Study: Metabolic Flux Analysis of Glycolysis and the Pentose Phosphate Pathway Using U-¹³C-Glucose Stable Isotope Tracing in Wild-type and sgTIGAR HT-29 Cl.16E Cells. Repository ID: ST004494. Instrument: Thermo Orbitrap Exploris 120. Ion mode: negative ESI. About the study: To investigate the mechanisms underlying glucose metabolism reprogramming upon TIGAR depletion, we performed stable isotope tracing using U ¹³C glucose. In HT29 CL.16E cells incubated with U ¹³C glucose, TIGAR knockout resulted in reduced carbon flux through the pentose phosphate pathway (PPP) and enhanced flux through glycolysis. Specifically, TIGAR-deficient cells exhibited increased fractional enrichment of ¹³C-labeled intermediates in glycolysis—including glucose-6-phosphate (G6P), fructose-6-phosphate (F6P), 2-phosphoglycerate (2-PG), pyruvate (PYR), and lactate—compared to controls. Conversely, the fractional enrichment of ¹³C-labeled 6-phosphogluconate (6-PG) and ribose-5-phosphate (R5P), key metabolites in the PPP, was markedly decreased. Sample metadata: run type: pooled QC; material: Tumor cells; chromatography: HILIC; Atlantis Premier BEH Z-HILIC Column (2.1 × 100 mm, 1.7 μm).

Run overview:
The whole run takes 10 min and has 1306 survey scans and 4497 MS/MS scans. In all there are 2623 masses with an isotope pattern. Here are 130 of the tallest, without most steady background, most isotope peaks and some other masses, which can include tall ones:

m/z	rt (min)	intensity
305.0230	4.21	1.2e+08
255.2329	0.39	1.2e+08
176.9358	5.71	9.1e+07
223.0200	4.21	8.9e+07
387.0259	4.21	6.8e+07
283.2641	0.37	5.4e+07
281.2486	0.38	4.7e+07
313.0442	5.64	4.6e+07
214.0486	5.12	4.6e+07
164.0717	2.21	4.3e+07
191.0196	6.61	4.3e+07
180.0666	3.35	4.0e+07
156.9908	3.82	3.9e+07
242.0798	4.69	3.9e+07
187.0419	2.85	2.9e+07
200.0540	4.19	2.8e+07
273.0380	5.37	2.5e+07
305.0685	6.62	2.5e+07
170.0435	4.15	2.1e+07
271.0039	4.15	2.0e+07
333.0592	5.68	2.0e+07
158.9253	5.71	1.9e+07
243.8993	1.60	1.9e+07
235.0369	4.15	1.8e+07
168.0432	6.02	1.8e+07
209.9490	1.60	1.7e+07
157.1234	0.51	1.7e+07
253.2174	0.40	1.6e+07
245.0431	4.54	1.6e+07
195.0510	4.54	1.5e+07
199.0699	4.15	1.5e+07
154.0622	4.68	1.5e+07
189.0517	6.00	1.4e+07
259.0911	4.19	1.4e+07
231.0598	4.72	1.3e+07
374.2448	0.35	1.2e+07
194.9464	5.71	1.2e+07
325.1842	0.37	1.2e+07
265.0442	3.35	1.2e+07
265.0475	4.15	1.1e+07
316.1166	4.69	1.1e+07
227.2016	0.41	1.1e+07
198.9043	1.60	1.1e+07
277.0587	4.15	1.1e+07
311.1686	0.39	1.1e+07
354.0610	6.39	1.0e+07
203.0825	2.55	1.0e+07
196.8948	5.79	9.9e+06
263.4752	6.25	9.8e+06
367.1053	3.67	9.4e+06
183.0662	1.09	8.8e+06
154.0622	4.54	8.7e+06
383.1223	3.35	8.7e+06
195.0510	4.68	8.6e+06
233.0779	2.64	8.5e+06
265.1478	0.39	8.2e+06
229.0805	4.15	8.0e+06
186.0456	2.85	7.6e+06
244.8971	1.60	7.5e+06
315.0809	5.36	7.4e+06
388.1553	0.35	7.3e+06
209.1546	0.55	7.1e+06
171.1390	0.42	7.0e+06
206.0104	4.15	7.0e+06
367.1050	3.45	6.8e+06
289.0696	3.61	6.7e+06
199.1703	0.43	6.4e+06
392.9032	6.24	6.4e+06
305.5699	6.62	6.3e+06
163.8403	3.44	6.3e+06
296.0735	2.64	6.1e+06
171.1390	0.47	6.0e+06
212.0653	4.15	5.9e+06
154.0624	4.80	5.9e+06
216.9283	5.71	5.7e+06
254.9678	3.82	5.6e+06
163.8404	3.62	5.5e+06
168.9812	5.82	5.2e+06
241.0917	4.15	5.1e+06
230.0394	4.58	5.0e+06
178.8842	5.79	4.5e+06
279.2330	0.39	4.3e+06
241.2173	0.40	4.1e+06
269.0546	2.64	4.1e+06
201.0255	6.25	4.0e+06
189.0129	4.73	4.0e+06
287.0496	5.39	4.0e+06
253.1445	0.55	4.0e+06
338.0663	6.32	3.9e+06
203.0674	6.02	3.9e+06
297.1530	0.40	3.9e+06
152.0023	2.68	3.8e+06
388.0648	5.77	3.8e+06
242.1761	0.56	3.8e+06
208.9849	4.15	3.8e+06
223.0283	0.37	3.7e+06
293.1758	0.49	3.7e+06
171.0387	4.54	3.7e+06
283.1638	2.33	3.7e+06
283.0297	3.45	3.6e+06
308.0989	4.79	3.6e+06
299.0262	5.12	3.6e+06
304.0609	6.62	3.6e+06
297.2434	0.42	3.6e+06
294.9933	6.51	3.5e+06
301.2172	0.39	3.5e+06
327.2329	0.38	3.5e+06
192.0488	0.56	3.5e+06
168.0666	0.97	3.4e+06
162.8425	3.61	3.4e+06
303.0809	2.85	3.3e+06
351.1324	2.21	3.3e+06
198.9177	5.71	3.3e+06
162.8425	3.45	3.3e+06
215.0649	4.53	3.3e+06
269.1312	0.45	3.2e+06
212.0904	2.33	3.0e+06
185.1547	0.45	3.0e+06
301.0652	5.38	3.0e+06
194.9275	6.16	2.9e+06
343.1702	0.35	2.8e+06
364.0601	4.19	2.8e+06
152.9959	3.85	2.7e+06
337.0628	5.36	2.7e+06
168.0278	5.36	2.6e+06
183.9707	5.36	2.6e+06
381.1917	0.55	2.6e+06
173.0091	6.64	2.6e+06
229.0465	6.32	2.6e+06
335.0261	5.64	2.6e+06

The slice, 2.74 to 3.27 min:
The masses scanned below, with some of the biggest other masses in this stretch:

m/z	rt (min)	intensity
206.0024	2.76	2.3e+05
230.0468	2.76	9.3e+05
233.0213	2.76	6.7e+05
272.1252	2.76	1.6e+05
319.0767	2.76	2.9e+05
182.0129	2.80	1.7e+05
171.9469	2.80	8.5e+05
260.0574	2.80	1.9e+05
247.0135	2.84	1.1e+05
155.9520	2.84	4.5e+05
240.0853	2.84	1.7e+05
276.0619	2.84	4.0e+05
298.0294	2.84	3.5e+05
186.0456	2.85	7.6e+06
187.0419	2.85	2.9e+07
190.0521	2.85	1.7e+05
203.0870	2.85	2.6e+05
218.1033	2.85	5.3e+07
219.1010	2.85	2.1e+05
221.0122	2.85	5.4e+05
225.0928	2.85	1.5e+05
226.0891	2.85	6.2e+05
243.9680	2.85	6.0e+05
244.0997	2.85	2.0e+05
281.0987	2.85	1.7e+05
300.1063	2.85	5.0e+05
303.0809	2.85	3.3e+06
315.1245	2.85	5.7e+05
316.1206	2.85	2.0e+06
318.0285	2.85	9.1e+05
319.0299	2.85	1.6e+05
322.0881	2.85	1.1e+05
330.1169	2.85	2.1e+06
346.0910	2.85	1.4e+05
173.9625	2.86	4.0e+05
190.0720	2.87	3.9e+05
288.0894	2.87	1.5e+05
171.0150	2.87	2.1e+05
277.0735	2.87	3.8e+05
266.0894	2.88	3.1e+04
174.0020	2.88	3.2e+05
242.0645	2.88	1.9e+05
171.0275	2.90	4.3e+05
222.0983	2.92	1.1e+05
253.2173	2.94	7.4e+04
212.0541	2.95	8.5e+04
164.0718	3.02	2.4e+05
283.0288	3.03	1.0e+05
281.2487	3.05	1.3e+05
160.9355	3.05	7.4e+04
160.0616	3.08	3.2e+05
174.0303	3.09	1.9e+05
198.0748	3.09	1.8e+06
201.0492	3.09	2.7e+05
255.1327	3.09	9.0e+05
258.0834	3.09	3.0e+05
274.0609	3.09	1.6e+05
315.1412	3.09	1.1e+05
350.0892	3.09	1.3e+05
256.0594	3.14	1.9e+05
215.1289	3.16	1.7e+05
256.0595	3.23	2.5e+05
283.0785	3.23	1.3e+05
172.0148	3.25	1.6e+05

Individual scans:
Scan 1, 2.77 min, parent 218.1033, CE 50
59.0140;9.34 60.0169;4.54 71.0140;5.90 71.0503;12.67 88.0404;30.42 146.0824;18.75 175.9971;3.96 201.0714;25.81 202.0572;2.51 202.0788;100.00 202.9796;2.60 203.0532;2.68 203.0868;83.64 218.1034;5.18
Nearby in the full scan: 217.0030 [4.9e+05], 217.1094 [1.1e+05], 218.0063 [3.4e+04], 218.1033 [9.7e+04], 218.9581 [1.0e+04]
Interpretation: Ion formula C9H16NO5-; adduct and structure open. Much of the strong signal is not assigned to this ion.

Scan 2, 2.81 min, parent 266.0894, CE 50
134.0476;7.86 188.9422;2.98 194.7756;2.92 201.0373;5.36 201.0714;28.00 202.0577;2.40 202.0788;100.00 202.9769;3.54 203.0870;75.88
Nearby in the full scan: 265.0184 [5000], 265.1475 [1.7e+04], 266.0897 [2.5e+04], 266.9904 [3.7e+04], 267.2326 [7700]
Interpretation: Tentative composition C10H12N5O4-. Much of the strong signal is not assigned to this ion.

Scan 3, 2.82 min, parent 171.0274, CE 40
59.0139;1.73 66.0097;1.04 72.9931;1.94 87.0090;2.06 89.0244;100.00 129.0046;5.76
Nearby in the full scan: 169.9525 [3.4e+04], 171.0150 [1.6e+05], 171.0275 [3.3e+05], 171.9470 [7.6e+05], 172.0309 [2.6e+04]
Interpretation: Ion C5H8NaO5-, likely [M-H+HCOONa]- of C4H8O3; structure open. Another ion of the same compound would help confirm this. Estimated probability 0.84.
Assigned peaks: 89.0244 C3H5O3- (C2H3NaO2 lost)

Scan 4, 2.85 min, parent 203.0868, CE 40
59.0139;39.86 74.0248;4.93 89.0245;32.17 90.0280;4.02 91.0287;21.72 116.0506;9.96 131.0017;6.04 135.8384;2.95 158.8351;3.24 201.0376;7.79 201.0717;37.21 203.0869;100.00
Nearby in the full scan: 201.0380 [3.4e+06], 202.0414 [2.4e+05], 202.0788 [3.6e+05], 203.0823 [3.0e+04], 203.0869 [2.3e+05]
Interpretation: By mass alone: 74.0248 C2H4NO2-, 59.0139 C2H3O2-.

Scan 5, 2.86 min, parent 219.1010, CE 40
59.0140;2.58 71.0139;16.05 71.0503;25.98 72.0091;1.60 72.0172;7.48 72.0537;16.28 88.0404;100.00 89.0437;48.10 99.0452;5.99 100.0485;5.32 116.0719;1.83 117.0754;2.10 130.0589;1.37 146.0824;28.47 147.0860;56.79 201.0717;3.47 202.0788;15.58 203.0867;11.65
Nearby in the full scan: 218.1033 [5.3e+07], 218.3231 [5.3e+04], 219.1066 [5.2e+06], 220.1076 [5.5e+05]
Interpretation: By mass alone: 99.0452 C5H7O2-, 71.0503 C4H7O-, 71.0139 C3H3O2-. The spectrum may be mixed.

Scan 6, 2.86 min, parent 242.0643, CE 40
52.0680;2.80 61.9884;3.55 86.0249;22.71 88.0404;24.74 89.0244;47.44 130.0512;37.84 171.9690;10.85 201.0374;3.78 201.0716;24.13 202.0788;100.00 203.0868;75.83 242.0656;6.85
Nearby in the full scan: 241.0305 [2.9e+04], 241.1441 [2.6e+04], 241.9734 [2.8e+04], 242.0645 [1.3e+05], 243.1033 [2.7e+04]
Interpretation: By mass alone: 130.0512 C5H8NO3-, 89.0244 C3H5O3-, 88.0404 C3H6NO2-, 86.0249 C3H4NO2-. Often a marker: 89.0244 (lactate); isomers are possible.

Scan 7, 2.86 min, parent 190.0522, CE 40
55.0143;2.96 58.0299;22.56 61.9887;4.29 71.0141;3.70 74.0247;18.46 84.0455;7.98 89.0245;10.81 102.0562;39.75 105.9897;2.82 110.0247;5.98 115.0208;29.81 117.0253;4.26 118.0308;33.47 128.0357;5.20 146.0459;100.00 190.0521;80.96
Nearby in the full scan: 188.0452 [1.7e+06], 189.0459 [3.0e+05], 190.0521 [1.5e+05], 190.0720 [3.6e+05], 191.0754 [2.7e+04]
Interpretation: By mass alone: 110.0247 C5H4NO2-, 84.0455 C4H6NO-, 58.0299 C2H4NO-. The spectrum may be mixed.

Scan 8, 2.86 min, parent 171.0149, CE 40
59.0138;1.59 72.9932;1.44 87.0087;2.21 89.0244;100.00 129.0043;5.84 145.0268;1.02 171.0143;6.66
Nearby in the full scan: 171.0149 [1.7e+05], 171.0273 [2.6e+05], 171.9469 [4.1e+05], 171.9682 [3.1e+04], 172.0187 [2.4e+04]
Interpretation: Probably not a sample metabolite as such: magnesium adduct ion, MgC5H7O5-. Estimated probability 0.85. The spectrum may be mixed.

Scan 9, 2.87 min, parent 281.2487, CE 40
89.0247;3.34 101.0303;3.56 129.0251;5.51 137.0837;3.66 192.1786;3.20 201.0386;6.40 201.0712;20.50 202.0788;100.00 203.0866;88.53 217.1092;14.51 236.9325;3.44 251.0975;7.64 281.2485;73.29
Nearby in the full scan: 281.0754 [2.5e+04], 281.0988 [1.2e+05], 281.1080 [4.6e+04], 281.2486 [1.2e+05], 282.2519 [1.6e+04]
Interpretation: Ion formula C18H33O2-; adduct and structure open. Much of the strong signal is not assigned to this ion. The spectrum may be mixed.

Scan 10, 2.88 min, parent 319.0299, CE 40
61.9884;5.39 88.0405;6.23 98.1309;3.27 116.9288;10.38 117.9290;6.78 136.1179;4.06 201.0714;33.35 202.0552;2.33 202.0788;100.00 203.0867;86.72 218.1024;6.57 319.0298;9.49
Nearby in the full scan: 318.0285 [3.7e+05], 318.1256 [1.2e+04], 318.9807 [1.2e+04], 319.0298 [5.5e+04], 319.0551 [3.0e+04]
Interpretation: Formula C17H14Cl2O2 ([M-H]-), rings plus double bonds: 10. No structure assigned.

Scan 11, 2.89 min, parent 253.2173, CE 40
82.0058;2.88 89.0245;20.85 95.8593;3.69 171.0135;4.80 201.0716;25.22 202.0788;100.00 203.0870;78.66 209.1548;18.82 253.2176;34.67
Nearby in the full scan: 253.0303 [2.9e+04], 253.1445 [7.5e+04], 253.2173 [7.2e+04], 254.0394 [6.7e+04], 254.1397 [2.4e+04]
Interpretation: Ion C16H29O2-, likely [M-H]- of C16H30O2; structure open. Much of the strong signal is not assigned to this ion. The spectrum may be mixed.

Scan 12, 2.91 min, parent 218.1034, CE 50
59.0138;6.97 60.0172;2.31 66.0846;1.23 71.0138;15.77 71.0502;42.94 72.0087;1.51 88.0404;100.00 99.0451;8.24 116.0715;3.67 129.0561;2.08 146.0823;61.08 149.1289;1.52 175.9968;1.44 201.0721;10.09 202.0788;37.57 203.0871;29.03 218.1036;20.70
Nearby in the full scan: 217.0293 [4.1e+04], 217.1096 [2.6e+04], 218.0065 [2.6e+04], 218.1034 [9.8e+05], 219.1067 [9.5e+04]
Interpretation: Ion formula C9H16NO5-; adduct and structure open. Estimated probability 0.99.
Assigned peaks: 59.0138 C2H3O2- | 71.0138 C3H3O2- | 71.0502 C4H7O- | 88.0404 C3H6NO2- | 99.0451 C5H7O2- | 146.0823 C6H12NO3- (C3H4O2 lost) | 218.1036 precursor

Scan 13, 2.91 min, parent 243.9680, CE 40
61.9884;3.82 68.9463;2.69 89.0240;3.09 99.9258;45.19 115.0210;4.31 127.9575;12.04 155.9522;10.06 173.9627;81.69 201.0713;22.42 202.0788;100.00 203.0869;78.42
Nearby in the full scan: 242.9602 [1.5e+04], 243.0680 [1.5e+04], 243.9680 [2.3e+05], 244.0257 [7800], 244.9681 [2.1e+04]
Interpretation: Reads as metal adduct ion. Estimated probability 0.61.

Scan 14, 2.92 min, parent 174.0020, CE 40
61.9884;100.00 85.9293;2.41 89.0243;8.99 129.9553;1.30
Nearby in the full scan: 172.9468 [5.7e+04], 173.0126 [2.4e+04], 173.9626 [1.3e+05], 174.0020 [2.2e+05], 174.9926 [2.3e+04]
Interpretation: Reads as inorganic or metal-containing ion. This scan alone may not settle the call. Estimated probability 0.78.

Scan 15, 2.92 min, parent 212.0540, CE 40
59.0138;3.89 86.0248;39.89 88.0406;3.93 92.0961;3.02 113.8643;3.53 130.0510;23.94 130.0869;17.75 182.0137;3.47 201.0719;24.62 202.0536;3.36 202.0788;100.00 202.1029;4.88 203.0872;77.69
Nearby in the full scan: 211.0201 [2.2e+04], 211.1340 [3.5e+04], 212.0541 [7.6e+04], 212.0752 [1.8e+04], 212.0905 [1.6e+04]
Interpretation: Ion formula C7H11NNaO5-; adduct and structure open. Another ion of the same compound would help confirm this. Much of the strong signal is not assigned to this ion.

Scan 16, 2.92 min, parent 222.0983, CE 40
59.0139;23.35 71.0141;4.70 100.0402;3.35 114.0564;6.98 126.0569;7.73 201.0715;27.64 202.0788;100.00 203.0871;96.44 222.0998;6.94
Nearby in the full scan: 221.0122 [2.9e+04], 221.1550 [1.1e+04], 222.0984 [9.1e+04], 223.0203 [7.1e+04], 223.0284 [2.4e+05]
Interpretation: Tentative composition C8H16NO6-. This spectrum alone may not be enough to confirm it. Much of the strong signal is not assigned to this ion.

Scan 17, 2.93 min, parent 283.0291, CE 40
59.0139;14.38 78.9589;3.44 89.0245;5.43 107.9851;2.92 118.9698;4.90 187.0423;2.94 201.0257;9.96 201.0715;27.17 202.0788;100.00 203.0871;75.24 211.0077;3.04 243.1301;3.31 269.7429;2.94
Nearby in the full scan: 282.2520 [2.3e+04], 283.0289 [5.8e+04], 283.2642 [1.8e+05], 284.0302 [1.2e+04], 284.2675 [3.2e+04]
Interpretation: By mass alone: 89.0245 C3H5O3-, 59.0139 C2H3O2-. The spectrum may be mixed.

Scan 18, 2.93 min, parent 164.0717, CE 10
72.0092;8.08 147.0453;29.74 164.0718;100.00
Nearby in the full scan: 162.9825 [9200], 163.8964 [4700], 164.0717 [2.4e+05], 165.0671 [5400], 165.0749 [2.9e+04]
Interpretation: C9H11NO2, seen as [M-H]-; assigned to Phenylalanine, NC(Cc1ccccc1)C(=O)O. Estimated probability 0.97. Likely class: Carboxylic acids and derivatives.
Candidates for C9H11NO2 [M-H]-, with the chance of each: Phenylalanine, NC(Cc1ccccc1)C(=O)O (97%) | not listed (3%)
Assigned peaks: 72.0092 C2H2NO2- (C7H8 lost) | 147.0453 C9H7O2- (NH3 lost) | 164.0718 precursor

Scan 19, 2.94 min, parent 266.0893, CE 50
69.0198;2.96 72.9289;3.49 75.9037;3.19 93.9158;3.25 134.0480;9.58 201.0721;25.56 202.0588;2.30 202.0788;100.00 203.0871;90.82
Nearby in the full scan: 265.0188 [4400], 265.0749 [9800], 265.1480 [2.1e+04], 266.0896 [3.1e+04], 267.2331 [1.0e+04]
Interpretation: Tentative composition C10H12N5O4-. Much of the strong signal is not assigned to this ion.

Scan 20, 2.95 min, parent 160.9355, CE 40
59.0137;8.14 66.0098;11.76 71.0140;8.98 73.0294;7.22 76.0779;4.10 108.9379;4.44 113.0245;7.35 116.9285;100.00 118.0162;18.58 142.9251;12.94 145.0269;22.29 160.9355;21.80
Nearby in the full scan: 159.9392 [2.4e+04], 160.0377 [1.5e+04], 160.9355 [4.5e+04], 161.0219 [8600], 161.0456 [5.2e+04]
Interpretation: Reads as inorganic or metal-containing ion. Estimated probability 0.80. The spectrum may be mixed.

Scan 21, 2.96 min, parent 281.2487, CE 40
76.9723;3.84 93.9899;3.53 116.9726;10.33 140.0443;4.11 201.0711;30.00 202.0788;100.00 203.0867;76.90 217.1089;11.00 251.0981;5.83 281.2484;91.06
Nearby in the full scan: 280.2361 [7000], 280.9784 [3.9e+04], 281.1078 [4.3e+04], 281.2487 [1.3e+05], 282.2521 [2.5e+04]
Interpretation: Ion formula C18H33O2-; adduct and structure open. Much of the strong signal is not assigned to this ion.

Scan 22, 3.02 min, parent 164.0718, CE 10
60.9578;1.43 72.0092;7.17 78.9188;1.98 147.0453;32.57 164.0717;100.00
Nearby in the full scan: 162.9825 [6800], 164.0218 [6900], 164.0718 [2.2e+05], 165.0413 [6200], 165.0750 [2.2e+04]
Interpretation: Ion C9H10NO2-, likely [M-H]- of C9H11NO2; structure open. Estimated probability 0.98.
Candidates for C9H11NO2 [M-H]-, with the chance of each: Phenylalanine, NC(Cc1ccccc1)C(=O)O (41%) | not listed (59%)
Assigned peaks: 72.0092 C2H2NO2- (C7H8 lost) | 147.0453 C9H7O2- (NH3 lost) | 164.0717 precursor

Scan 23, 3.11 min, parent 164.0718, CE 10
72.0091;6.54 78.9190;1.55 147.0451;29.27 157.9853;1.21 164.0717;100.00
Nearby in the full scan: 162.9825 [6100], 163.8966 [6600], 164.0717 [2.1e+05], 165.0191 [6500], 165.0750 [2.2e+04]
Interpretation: Ion C9H10NO2-, likely [M-H]- of C9H11NO2; structure open. Estimated probability 0.98.
Candidates for C9H11NO2 [M-H]-, with the chance of each: Phenylalanine, NC(Cc1ccccc1)C(=O)O (41%) | not listed (59%)
Assigned peaks: 72.0091 C2H2NO2- (C7H8 lost) | 147.0451 C9H7O2- (NH3 lost) | 164.0717 precursor

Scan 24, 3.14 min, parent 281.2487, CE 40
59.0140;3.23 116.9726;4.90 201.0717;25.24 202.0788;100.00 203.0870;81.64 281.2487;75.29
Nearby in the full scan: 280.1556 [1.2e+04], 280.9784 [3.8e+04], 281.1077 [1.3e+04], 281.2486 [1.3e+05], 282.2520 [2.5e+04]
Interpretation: Ion formula C18H33O2-; adduct and structure open. Much of the strong signal is not assigned to this ion.

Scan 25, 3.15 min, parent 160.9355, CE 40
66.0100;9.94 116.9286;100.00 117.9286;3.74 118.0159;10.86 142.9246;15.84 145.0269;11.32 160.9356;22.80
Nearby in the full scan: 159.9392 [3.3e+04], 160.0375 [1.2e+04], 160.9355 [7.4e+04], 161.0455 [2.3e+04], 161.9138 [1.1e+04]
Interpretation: Reads as inorganic or metal-containing ion. Estimated probability 0.80.

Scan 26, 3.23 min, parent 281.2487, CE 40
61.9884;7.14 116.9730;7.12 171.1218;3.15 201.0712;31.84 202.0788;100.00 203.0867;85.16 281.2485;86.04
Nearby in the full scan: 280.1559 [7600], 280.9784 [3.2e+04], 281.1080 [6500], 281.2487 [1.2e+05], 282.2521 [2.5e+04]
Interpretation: Ion formula C18H33O2-; adduct and structure open. Much of the strong signal is not assigned to this ion.

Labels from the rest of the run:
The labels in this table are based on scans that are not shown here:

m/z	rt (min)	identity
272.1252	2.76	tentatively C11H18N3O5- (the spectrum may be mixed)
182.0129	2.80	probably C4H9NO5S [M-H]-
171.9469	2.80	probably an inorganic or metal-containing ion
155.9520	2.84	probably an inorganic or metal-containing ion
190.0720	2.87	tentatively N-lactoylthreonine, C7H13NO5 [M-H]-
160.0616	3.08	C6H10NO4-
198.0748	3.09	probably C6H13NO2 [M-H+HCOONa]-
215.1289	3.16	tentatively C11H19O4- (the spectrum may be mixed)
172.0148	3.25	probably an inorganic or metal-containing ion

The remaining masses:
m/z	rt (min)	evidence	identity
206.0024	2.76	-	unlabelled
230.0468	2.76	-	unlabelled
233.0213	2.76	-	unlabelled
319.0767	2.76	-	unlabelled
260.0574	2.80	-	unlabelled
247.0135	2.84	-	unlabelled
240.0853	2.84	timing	probably [M+Na-2H]- of the molecule that gives 218.1033 (C9H17NO5)
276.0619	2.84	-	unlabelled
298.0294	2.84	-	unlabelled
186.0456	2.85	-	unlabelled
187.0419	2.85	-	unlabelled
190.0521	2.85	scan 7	unlabelled
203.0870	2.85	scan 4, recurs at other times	unlabelled (perhaps background, or a peak's tail)
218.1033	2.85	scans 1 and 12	probably C9H16NO5- (the spectrum may be mixed), which with 281.0987, 240.0853 and 300.1063 fits [M-H]- of C9H17NO5
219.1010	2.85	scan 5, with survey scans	probably an isotope peak of 218.1033
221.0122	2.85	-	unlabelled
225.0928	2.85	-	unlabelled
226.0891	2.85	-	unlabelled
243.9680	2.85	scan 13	probably a metal adduct ion
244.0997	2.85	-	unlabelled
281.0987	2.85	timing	probably [M+NO3]- of the molecule that gives 218.1033 (C9H17NO5)
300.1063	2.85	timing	probably [M-H+CH3COONa]- of the molecule that gives 218.1033 (C9H17NO5)
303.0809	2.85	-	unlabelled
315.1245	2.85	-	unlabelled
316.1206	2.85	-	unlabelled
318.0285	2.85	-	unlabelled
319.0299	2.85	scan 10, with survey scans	probably an isotope peak of 318.0285, and not the ion that its scan alone suggests
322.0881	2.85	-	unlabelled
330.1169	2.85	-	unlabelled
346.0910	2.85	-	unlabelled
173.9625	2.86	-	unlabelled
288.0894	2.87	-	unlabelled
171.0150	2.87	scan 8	probably a magnesium adduct ion
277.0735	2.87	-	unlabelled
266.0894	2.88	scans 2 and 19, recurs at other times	tentatively C10H12N5O4- (the spectrum may be mixed) (perhaps background, or a peak's tail)
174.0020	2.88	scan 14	probably an inorganic or metal-containing ion
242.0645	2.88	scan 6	unlabelled
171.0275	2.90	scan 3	probably C4H8O3 [M-H+HCOONa]-
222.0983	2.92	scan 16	tentatively C8H16NO6- (the spectrum may be mixed)
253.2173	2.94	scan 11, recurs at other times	probably C16H30O2 [M-H]- (the spectrum may be mixed) (perhaps background, or a peak's tail)
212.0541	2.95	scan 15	probably C7H11NNaO5- (the spectrum may be mixed)
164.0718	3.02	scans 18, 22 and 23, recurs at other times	Phenylalanine, C9H11NO2 [M-H]- (perhaps background, or a peak's tail)
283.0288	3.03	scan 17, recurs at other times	unlabelled (perhaps background, or a peak's tail)
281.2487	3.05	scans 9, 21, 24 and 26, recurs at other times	probably C18H33O2- (the spectrum may be mixed) (perhaps background, or a peak's tail)
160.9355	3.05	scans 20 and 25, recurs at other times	probably an inorganic or metal-containing ion (perhaps background, or a peak's tail)
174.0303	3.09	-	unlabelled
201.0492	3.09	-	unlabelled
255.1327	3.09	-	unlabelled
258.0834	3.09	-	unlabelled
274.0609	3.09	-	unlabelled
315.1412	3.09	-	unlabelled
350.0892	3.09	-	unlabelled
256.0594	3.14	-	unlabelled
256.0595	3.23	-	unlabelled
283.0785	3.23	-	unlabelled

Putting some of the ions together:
- At 2.85 min, 4 masses probably come from one molecule, C9H17NO5: 218.1033 [M-H]-, 281.0987 [M+NO3]-, 240.0853 [M+Na-2H]- and 300.1063 [M-H+CH3COONa]-.